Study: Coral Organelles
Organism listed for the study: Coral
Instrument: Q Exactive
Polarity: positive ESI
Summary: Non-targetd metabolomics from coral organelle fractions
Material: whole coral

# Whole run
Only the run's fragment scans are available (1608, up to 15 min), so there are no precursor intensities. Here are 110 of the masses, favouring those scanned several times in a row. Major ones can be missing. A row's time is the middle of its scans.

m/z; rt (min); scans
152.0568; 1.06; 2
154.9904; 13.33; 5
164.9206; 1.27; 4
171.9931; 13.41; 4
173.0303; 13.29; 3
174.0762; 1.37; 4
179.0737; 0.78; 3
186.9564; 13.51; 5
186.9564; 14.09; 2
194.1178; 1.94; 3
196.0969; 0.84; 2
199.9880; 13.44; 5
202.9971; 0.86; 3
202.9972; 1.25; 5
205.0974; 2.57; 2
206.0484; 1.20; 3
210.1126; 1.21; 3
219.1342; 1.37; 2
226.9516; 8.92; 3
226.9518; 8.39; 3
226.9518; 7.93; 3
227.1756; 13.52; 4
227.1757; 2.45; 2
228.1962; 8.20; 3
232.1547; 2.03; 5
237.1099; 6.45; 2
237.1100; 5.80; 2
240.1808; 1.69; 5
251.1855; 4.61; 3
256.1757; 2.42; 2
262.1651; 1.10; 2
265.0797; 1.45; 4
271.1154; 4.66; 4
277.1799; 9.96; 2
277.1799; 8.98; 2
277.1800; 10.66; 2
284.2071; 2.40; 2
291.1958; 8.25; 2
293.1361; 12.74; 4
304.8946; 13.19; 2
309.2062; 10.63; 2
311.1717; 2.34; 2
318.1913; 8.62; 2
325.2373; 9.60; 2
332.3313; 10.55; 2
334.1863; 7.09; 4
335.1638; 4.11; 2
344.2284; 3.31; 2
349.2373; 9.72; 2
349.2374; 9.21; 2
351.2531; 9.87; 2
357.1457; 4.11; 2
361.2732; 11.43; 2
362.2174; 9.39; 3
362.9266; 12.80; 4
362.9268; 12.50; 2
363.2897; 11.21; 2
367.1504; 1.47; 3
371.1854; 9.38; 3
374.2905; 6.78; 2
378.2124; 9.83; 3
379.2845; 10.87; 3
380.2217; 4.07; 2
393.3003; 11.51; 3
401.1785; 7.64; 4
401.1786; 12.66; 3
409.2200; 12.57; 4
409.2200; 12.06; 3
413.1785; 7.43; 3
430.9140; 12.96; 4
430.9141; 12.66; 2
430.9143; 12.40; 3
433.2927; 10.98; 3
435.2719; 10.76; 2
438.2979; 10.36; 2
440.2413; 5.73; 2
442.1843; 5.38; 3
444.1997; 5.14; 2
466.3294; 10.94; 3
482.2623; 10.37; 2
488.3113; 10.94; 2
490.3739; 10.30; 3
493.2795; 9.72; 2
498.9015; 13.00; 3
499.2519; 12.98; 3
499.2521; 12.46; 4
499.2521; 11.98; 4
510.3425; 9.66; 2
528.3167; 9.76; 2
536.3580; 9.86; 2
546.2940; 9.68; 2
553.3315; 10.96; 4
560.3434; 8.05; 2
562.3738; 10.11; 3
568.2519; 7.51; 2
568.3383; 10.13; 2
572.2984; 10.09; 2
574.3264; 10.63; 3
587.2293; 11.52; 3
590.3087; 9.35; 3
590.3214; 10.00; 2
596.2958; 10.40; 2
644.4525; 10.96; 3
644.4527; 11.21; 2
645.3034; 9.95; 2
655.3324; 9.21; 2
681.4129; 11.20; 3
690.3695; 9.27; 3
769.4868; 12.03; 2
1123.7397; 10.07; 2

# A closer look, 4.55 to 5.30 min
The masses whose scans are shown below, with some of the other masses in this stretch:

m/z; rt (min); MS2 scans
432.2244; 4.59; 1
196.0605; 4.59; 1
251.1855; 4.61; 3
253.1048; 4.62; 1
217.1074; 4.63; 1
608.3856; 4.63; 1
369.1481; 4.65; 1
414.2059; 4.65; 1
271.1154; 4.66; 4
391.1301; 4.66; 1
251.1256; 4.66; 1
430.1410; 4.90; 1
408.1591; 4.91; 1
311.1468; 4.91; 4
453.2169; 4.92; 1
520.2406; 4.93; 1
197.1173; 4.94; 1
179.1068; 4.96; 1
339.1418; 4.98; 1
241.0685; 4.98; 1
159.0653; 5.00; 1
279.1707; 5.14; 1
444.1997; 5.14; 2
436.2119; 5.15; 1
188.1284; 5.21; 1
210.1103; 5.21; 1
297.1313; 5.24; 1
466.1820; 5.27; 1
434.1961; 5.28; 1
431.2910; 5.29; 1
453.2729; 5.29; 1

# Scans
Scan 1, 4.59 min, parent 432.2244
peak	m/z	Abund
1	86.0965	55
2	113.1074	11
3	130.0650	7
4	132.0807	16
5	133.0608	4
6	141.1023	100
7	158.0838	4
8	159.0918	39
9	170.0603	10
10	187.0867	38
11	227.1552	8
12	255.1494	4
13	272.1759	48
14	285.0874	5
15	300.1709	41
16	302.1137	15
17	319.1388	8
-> Best ion formula, uncertain: C21H30N5O5+. Estimated probability 0.88.
Peak assignments: 86.0965 C5H12N+ | 113.1074 C6H13N2+ | 130.0650 C9H8N+ | 132.0807 C9H10N+ | 133.0608 C4H9N2O3+ | 141.1023 C7H13N2O+ | 159.0918 C10H11N2+ | 170.0603 C11H8NO+ | 187.0867 C11H11N2O+ | 227.1552 C15H19N2+ | 255.1494 C16H19N2O+ | 272.1759 C16H22N3O+ | 285.0874 C15H13N2O4+ | 300.1709 C17H22N3O2+ | 302.1137 C15H16N3O4+

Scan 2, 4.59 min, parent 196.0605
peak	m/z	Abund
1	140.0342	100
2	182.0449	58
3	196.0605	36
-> Composition C9H10NO4+; not identified further. Estimated probability 1.00. Likely class: Pyridines and derivatives.
Peak assignments: 140.0342 C6H6NO3+ (loss of C3H4O) | 182.0449 C8H8NO4+ (loss of CH2) | 196.0605 C9H10NO4+ (precursor)

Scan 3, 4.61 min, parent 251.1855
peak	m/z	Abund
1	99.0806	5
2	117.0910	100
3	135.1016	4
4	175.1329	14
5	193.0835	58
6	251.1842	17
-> Likely formula C12H26O5 ([M+H]+, ion C12H27O5+). Estimated probability 0.99. Likely class: Organooxygen compounds.
Peak assignments: 99.0806 C6H11O+ | 117.0910 C6H13O2+ | 135.1016 C6H15O3+ | 175.1329 C9H19O3+ (loss of C3H8O2) | 251.1842 C12H27O5+ (precursor)
Ranked candidates for C12H26O5 [M+H]+: Tetrapropylene glycol, CC(O)COC(C)COC(C)COC(C)CO, p=0.45 | CC(O)COC(C)COCC(C)OCC(C)O, p=0.08 | CC(O)COCC(C)OC(C)COCC(C)O, p=0.07 | 1-[2-[2-(2-hydroxypropoxy)propoxy]propoxy]propan-2-ol, CC(O)COCC(C)OCC(C)OCC(C)O, p=0.05 | CC(CO)OC(C)COCC(C)OC(C)CO (in silico), p=0.03 | not listed, p=0.32

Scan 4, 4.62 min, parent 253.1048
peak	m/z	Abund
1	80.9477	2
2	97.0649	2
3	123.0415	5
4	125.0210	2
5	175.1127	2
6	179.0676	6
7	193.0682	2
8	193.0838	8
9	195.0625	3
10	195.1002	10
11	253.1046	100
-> Likely formula C11H18O5 ([M+Na]+, ion C11H18NaO5+). Estimated probability 0.74.
Peak assignments: 97.0649 C6H9O+ | 123.0415 C5H8NaO2+ | 125.0210 C4H6NaO3+ | 179.0676 C8H12NaO3+ (loss of C3H6O2) | 193.0838 C9H14NaO3+ (loss of C2H4O2) | 195.0625 C8H12NaO4+ (loss of C3H6O) | 195.1002 C9H16NaO3+ (loss of C2H2O2) | 253.1046 C11H18NaO5+ (precursor)

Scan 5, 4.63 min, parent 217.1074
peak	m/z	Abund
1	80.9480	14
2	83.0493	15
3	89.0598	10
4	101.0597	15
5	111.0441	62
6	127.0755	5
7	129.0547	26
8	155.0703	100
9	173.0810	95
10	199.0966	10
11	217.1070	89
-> Composition C10H17O5+; not identified further. Estimated probability 0.99.
Peak assignments: 83.0493 C5H7O+ | 89.0598 C4H9O2+ | 101.0597 C5H9O2+ | 111.0441 C6H7O2+ | 127.0755 C7H11O2+ (loss of C3H6O3) | 129.0547 C6H9O3+ (loss of C4H8O2) | 155.0703 C8H11O3+ (loss of C2H6O2) | 173.0810 C8H13O4+ (loss of C2H4O) | 199.0966 C10H15O4+ (loss of H2O) | 217.1070 C10H17O5+ (precursor)

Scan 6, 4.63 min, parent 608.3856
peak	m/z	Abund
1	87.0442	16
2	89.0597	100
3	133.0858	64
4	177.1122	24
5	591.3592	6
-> [M+NH4]+ of C26H54O14. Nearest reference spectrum HO-PEG13-OH, OCCOCCOCCOCCOCCOCCOCCOCCOCCOCCOCCOCCOCCO; the fit is partial, so an isomer is as likely.
Peak assignments: 87.0442 C4H7O2+ | 89.0597 C4H9O2+ | 133.0858 C6H13O3+ | 177.1122 C8H17O4+

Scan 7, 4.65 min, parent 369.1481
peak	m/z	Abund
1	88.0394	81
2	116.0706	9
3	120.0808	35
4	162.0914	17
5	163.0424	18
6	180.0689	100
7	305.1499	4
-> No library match. Formula candidates: C17H25N2O5S+, score 0.76. The first would be C17H24N2O5S as [M+H]+. Under C17H25N2O5S+: assigned product ions: 305.1499 C16H21N2O4+, 180.0689 C6H14NO3S+, 163.0424 C6H11O3S+, 162.0914 C10H12NO+, 120.0808 C8H10N+, 116.0706 C5H10NO2+, 88.0394 C3H6NO2+.

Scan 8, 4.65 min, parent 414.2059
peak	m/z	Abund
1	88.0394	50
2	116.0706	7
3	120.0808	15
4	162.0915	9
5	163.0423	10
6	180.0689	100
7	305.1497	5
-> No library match. Formula candidates: C19H32N3O5S+, score 0.71. The first would be C19H31N3O5S as [M+H]+. Under C19H32N3O5S+: fragment formulas: 305.1497 C16H21N2O4+, 180.0689 C6H14NO3S+, 163.0423 C6H11O3S+, 162.0915 C10H12NO+, 120.0808 C8H10N+, 116.0706 C5H10NO2+, 88.0394 C3H6NO2+.

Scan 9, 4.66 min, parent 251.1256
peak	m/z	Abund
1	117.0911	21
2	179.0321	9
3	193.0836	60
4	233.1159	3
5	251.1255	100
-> Likely formula C12H20O4 ([M+Na]+, ion C12H20NaO4+). Estimated probability 0.97.
Peak assignments: 117.0911 C6H13O2+ | 179.0321 C7H8NaO4+ (loss of C5H12) | 193.0836 C9H14NaO3+ (loss of C3H6O) | 233.1159 C12H18NaO3+ (loss of H2O) | 251.1255 C12H20NaO4+ (precursor)

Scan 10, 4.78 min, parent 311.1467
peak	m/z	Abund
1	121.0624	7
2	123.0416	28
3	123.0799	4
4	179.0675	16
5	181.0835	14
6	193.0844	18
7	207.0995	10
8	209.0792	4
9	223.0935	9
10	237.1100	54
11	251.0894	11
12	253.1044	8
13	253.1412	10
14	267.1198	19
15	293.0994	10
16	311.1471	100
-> Likely formula C14H24O6 ([M+Na]+, ion C14H24NaO6+). Estimated probability 0.92.
Peak assignments: 121.0624 C6H10NaO+ | 123.0416 C5H8NaO2+ | 123.0799 C8H11O+ | 179.0675 C8H12NaO3+ | 181.0835 C8H14NaO3+ | 193.0844 C9H14NaO3+ | 207.0995 C10H16NaO3+ | 209.0792 C9H14NaO4+ | 223.0935 C10H16NaO4+ (loss of C4H8O2) | 237.1100 C11H18NaO4+ (loss of C3H6O2) | 251.0894 C11H16NaO5+ (loss of C3H8O) | 253.1044 C11H18NaO5+ (loss of C3H6O) | 253.1412 C12H22NaO4+ (loss of C2H2O2) | 267.1198 C12H20NaO5+ (loss of C2H4O) | 311.1471 C14H24NaO6+ (precursor)

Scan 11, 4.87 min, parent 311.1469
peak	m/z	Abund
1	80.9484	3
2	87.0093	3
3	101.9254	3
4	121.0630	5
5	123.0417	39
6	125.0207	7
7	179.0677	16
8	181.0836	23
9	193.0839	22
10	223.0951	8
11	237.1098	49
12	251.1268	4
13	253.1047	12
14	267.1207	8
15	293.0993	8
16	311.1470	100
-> Likely formula C14H24O6 ([M+Na]+, ion C14H24NaO6+). Estimated probability 0.95.
Peak assignments: 121.0630 C6H10NaO+ | 123.0417 C5H8NaO2+ | 125.0207 C4H6NaO3+ | 179.0677 C8H12NaO3+ | 181.0836 C8H14NaO3+ | 193.0839 C9H14NaO3+ | 223.0951 C10H16NaO4+ (loss of C4H8O2) | 237.1098 C11H18NaO4+ (loss of C3H6O2) | 253.1047 C11H18NaO5+ (loss of C3H6O) | 267.1207 C12H20NaO5+ (loss of C2H4O) | 311.1470 C14H24NaO6+ (precursor)

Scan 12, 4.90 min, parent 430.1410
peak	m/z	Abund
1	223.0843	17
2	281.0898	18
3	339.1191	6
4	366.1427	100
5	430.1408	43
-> Best ion formula, uncertain: C19H25N3NaO5S+. Estimated probability 0.54.
Peak assignments: 223.0843 C12H12N2NaO+ | 281.0898 C14H14N2NaO3+ | 366.1427 C18H21N3NaO4+ (loss of CH4OS) | 430.1408 C19H25N3NaO5S+ (precursor)

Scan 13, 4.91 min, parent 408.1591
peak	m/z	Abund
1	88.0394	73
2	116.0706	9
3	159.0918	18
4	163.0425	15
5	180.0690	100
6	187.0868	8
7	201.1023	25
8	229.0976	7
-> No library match. Formula candidates: C19H26N3O5S+, score 0.84. The first would be C19H25N3O5S as [M+H]+. Under C19H26N3O5S+: fragments: 229.0976 C13H13N2O2+, 201.1023 C12H13N2O+, 187.0868 C11H11N2O+, 180.0690 C6H14NO3S+, 163.0425 C6H11O3S+, 159.0918 C10H11N2+, 116.0706 C5H10NO2+, 88.0394 C3H6NO2+.

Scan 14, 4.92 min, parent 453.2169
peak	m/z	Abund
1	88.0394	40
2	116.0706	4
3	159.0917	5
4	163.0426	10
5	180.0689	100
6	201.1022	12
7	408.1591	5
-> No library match. Formula candidates: C21H33N4O5S+, score 0.56. The first would be C21H32N4O5S as [M+H]+. Under C21H33N4O5S+: assigned product ions: 408.1591 C19H26N3O5S+, 201.1022 C12H13N2O+, 180.0689 C6H14NO3S+, 163.0426 C6H11O3S+, 159.0917 C10H11N2+, 116.0706 C5H10NO2+, 88.0394 C3H6NO2+.

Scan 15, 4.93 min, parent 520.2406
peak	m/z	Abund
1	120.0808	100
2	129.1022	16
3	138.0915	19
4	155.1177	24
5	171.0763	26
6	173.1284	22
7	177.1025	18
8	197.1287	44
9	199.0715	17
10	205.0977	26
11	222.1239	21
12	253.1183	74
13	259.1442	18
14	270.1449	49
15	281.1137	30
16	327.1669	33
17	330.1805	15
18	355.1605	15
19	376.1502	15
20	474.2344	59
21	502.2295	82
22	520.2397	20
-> Likely formula C24H33N5O8 ([M+H]+, ion C24H34N5O8+). Estimated probability 0.97.
Peak assignments: 120.0808 C8H10N+ | 129.1022 C6H13N2O+ | 138.0915 C8H12NO+ | 155.1177 C8H15N2O+ | 171.0763 C7H11N2O3+ | 173.1284 C8H17N2O2+ | 177.1025 C10H13N2O+ | 197.1287 C10H17N2O2+ | 199.0715 C8H11N2O4+ | 205.0977 C11H13N2O2+ | 222.1239 C11H16N3O2+ | 253.1183 C12H17N2O4+ | 259.1442 C15H19N2O2+ | 270.1449 C12H20N3O4+ | 281.1137 C13H17N2O5+ | 327.1669 C14H23N4O5+ | 330.1805 C18H24N3O3+ | 355.1605 C15H23N4O6+ | 376.1502 C18H22N3O6+ | 474.2344 C23H32N5O6+ (loss of CH2O2) | 502.2295 C24H32N5O7+ (loss of H2O) | 520.2397 C24H34N5O8+ (precursor)

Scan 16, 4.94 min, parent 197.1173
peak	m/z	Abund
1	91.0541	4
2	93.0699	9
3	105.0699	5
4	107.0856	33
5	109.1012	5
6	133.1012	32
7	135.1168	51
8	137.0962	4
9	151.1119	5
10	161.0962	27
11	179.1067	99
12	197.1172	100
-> C11H16O3, seen as [M+H]+. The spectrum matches Loliolide, CC1(C)CC(O)CC2(C)OC(=O)C=C12 (MSI level 2). Compound class: Benzofurans.
Peak assignments: 91.0541 C7H7+ | 93.0699 C7H9+ | 105.0699 C8H9+ (loss of C3H8O3) | 107.0856 C8H11+ (loss of C3H6O3) | 109.1012 C8H13+ (loss of C3H4O3) | 133.1012 C10H13+ (loss of CH2O2 + H2O) | 135.1168 C10H15+ (loss of CH2O3) | 137.0962 C9H13O+ (loss of C2H4O2) | 151.1119 C10H15O+ (loss of CH2O2) | 161.0962 C11H13O+ (loss of 2 H2O) | 179.1067 C11H15O2+ (loss of H2O) | 197.1172 C11H17O3+ (precursor)

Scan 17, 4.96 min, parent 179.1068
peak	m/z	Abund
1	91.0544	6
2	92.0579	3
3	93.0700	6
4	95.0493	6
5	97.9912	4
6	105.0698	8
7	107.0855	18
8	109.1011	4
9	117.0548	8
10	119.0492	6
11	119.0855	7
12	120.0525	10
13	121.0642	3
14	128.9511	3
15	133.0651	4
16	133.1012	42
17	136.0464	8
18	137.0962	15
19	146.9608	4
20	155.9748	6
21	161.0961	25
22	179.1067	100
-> Elutes with scan 16, and the two masses fit one molecule, C11H16O3, as [M+H]+ there and [M+H-H2O]+ here. The ion is then C11H15O2+.
Peak assignments: 91.0544 C7H7+ (loss of C4H8O2) | 93.0700 C7H9+ (loss of C4H6O2) | 95.0493 C6H7O+ (loss of C5H8O) | 105.0698 C8H9+ (loss of C3H6O2) | 107.0855 C8H11+ (loss of C3H4O2) | 109.1011 C8H13+ (loss of C3H2O2) | 119.0492 C8H7O+ (loss of C3H8O) | 119.0855 C9H11+ (loss of C2H4O2) | 121.0642 C8H9O+ (loss of C3H6O) | 133.0651 C9H9O+ (loss of C2H6O) | 133.1012 C10H13+ (loss of CH2O2) | 137.0962 C9H13O+ (loss of C2H2O) | 161.0961 C11H13O+ (loss of H2O) | 179.1067 C11H15O2+ (precursor)

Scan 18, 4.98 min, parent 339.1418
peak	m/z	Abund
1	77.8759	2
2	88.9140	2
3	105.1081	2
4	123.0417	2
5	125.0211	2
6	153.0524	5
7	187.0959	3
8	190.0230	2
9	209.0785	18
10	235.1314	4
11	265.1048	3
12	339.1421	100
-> Likely formula C15H24O7 ([M+Na]+, ion C15H24NaO7+). Estimated probability 0.94.
Peak assignments: 123.0417 C5H8NaO2+ | 125.0211 C4H6NaO3+ | 153.0524 C6H10NaO3+ | 187.0959 C9H15O4+ | 209.0785 C9H14NaO4+ | 235.1314 C12H20NaO3+ | 265.1048 C12H18NaO5+ (loss of C3H6O2) | 339.1421 C15H24NaO7+ (precursor)

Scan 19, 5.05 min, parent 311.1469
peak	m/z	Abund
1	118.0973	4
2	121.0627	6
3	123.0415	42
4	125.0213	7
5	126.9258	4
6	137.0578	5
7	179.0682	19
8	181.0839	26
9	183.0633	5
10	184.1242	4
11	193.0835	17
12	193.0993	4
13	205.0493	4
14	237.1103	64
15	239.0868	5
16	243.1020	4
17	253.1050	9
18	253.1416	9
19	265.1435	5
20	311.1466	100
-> Likely formula C14H24O6 ([M+Na]+, ion C14H24NaO6+). Estimated probability 0.94.
Peak assignments: 121.0627 C6H10NaO+ | 123.0415 C5H8NaO2+ | 125.0213 C4H6NaO3+ | 137.0578 C6H10NaO2+ | 179.0682 C8H12NaO3+ | 181.0839 C8H14NaO3+ | 183.0633 C7H12NaO4+ | 193.0835 C9H14NaO3+ | 237.1103 C11H18NaO4+ (loss of C3H6O2) | 253.1050 C11H18NaO5+ (loss of C3H6O) | 253.1416 C12H22NaO4+ (loss of C2H2O2) | 311.1466 C14H24NaO6+ (precursor)

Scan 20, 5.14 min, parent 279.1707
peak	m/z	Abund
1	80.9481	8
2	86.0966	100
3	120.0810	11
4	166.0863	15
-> Tentatively H-Leu-Phe-OH, CC(C)CC(N)C(=O)NC(Cc1ccccc1)C(=O)O or a related isomer (C15H22N2O3, [M+H]+). Estimated probability 0.52.
Peak assignments: 86.0966 C5H12N+ | 120.0810 C8H10N+ | 166.0863 C9H12NO2+

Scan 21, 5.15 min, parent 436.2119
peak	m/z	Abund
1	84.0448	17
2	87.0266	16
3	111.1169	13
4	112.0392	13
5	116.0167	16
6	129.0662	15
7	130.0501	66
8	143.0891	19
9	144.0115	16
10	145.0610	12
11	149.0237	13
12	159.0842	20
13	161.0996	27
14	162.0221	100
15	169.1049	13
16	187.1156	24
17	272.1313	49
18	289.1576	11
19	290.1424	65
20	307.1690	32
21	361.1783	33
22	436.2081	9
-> Likely formula C18H33N3O7S ([M+H]+, ion C18H34N3O7S+). Estimated probability 0.97.
Peak assignments: 84.0448 C4H6NO+ | 87.0266 C4H7S+ | 111.1169 C8H15+ | 112.0392 C5H6NO2+ | 116.0167 C4H6NOS+ | 129.0662 C5H9N2O2+ | 130.0501 C5H8NO3+ | 143.0891 C8H15S+ | 144.0115 C5H6NO2S+ | 145.0610 C5H9N2O3+ | 149.0237 C8H5O3+ | 159.0842 C8H15OS+ | 161.0996 C8H17OS+ | 162.0221 C5H8NO3S+ | 169.1049 C10H17S+ | 187.1156 C10H19OS+ | 272.1313 C13H22NO3S+ | 289.1576 C13H25N2O3S+ | 290.1424 C13H24NO4S+ | 307.1690 C13H27N2O4S+ | 361.1783 C16H29N2O5S+ (loss of C2H5NO2) | 436.2081 C18H34N3O7S+ (precursor)

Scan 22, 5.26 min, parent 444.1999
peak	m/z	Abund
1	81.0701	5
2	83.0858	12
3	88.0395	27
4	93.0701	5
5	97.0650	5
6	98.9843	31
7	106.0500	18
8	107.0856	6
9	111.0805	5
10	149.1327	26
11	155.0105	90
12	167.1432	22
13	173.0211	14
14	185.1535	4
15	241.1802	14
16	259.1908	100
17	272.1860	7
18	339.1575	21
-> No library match. Formula candidates: C17H35NO10P+, score 0.64; C22H31NNaO7+, score 0.18. Under C17H35NO10P+: fragments: 339.1575 C14H28O7P+, 272.1860 C14H26NO4+, 259.1908 C14H27O4+, 241.1802 C14H25O3+, 185.1535 C11H21O2+, 173.0211 C3H10O6P+, 167.1432 C11H19O+, 155.0105 C3H8O5P+, 149.1327 C11H17+, 111.0805 C7H11O+, 107.0856 C8H11+, 106.0500 C3H8NO3+, 98.9843 H4O4P+, 97.0650 C6H9O+, 93.0701 C7H9+, 88.0395 C3H6NO2+, 83.0858 C6H11+, 81.0701 C6H9+.

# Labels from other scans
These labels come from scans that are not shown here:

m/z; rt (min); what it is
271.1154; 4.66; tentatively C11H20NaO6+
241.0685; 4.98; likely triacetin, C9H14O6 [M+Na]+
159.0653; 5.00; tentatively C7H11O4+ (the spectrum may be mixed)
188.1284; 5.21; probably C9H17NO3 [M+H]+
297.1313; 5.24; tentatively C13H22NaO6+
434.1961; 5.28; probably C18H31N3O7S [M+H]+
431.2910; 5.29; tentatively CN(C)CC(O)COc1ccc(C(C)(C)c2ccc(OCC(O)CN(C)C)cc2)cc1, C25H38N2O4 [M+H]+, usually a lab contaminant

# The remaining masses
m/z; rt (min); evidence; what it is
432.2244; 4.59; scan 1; tentatively C21H30N5O5+
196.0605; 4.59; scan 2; C9H10NO4+
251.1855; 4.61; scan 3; probably C12H26O5 [M+H]+
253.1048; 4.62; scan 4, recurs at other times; probably C11H18O5 [M+Na]+ (perhaps background, or a peak's tail)
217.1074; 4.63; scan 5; C10H17O5+
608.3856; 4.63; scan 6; tentatively HO-PEG13-OH or an isomer, C26H54O14 [M+NH4]+, usually a lab contaminant
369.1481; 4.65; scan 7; unknown
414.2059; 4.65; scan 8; unknown
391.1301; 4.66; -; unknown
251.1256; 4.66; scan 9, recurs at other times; probably C12H20O4 [M+Na]+ (perhaps background, or a peak's tail)
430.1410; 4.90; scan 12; tentatively C19H25N3NaO5S+
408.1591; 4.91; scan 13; unknown
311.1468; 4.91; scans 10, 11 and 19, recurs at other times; probably C14H24O6 [M+Na]+ (perhaps background, or a peak's tail)
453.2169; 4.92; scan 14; unknown
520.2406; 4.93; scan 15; probably C24H33N5O8 [M+H]+
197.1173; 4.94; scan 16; putatively Loliolide, C11H16O3 [M+H]+
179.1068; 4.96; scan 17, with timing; probably [M+H-H2O]+ of the molecule that gives 197.1173 (putatively Loliolide)
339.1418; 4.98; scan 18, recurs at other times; probably C15H24O7 [M+Na]+ (perhaps background, or a peak's tail)
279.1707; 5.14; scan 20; tentatively H-Leu-Phe-OH or an isomer, C15H22N2O3 [M+H]+
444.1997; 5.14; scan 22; unknown
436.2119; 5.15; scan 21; probably C18H33N3O7S [M+H]+
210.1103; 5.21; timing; probably [M+Na]+ of the molecule that gives 188.1284 (C9H17NO3)
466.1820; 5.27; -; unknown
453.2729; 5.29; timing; probably [M+Na]+ of the molecule that gives 431.2910 (C25H38N2O4), usually a lab contaminant

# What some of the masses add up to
- At 4.94 min, 2 masses probably come from one molecule, putatively Loliolide (C11H16O3): 197.1173 [M+H]+ and 179.1068 [M+H-H2O]+.
- At 5.21 min, 2 masses probably come from one molecule, C9H17NO3: 188.1284 [M+H]+ and 210.1103 [M+Na]+.
- At 5.29 min, 2 masses probably come from one molecule, tentatively CN(C)CC(O)COc1ccc(C(C)(C)c2ccc(OCC(O)CN(C)C)cc2)cc1 (C25H38N2O4), usually a lab contaminant: 431.2910 [M+H]+ and 453.2729 [M+Na]+.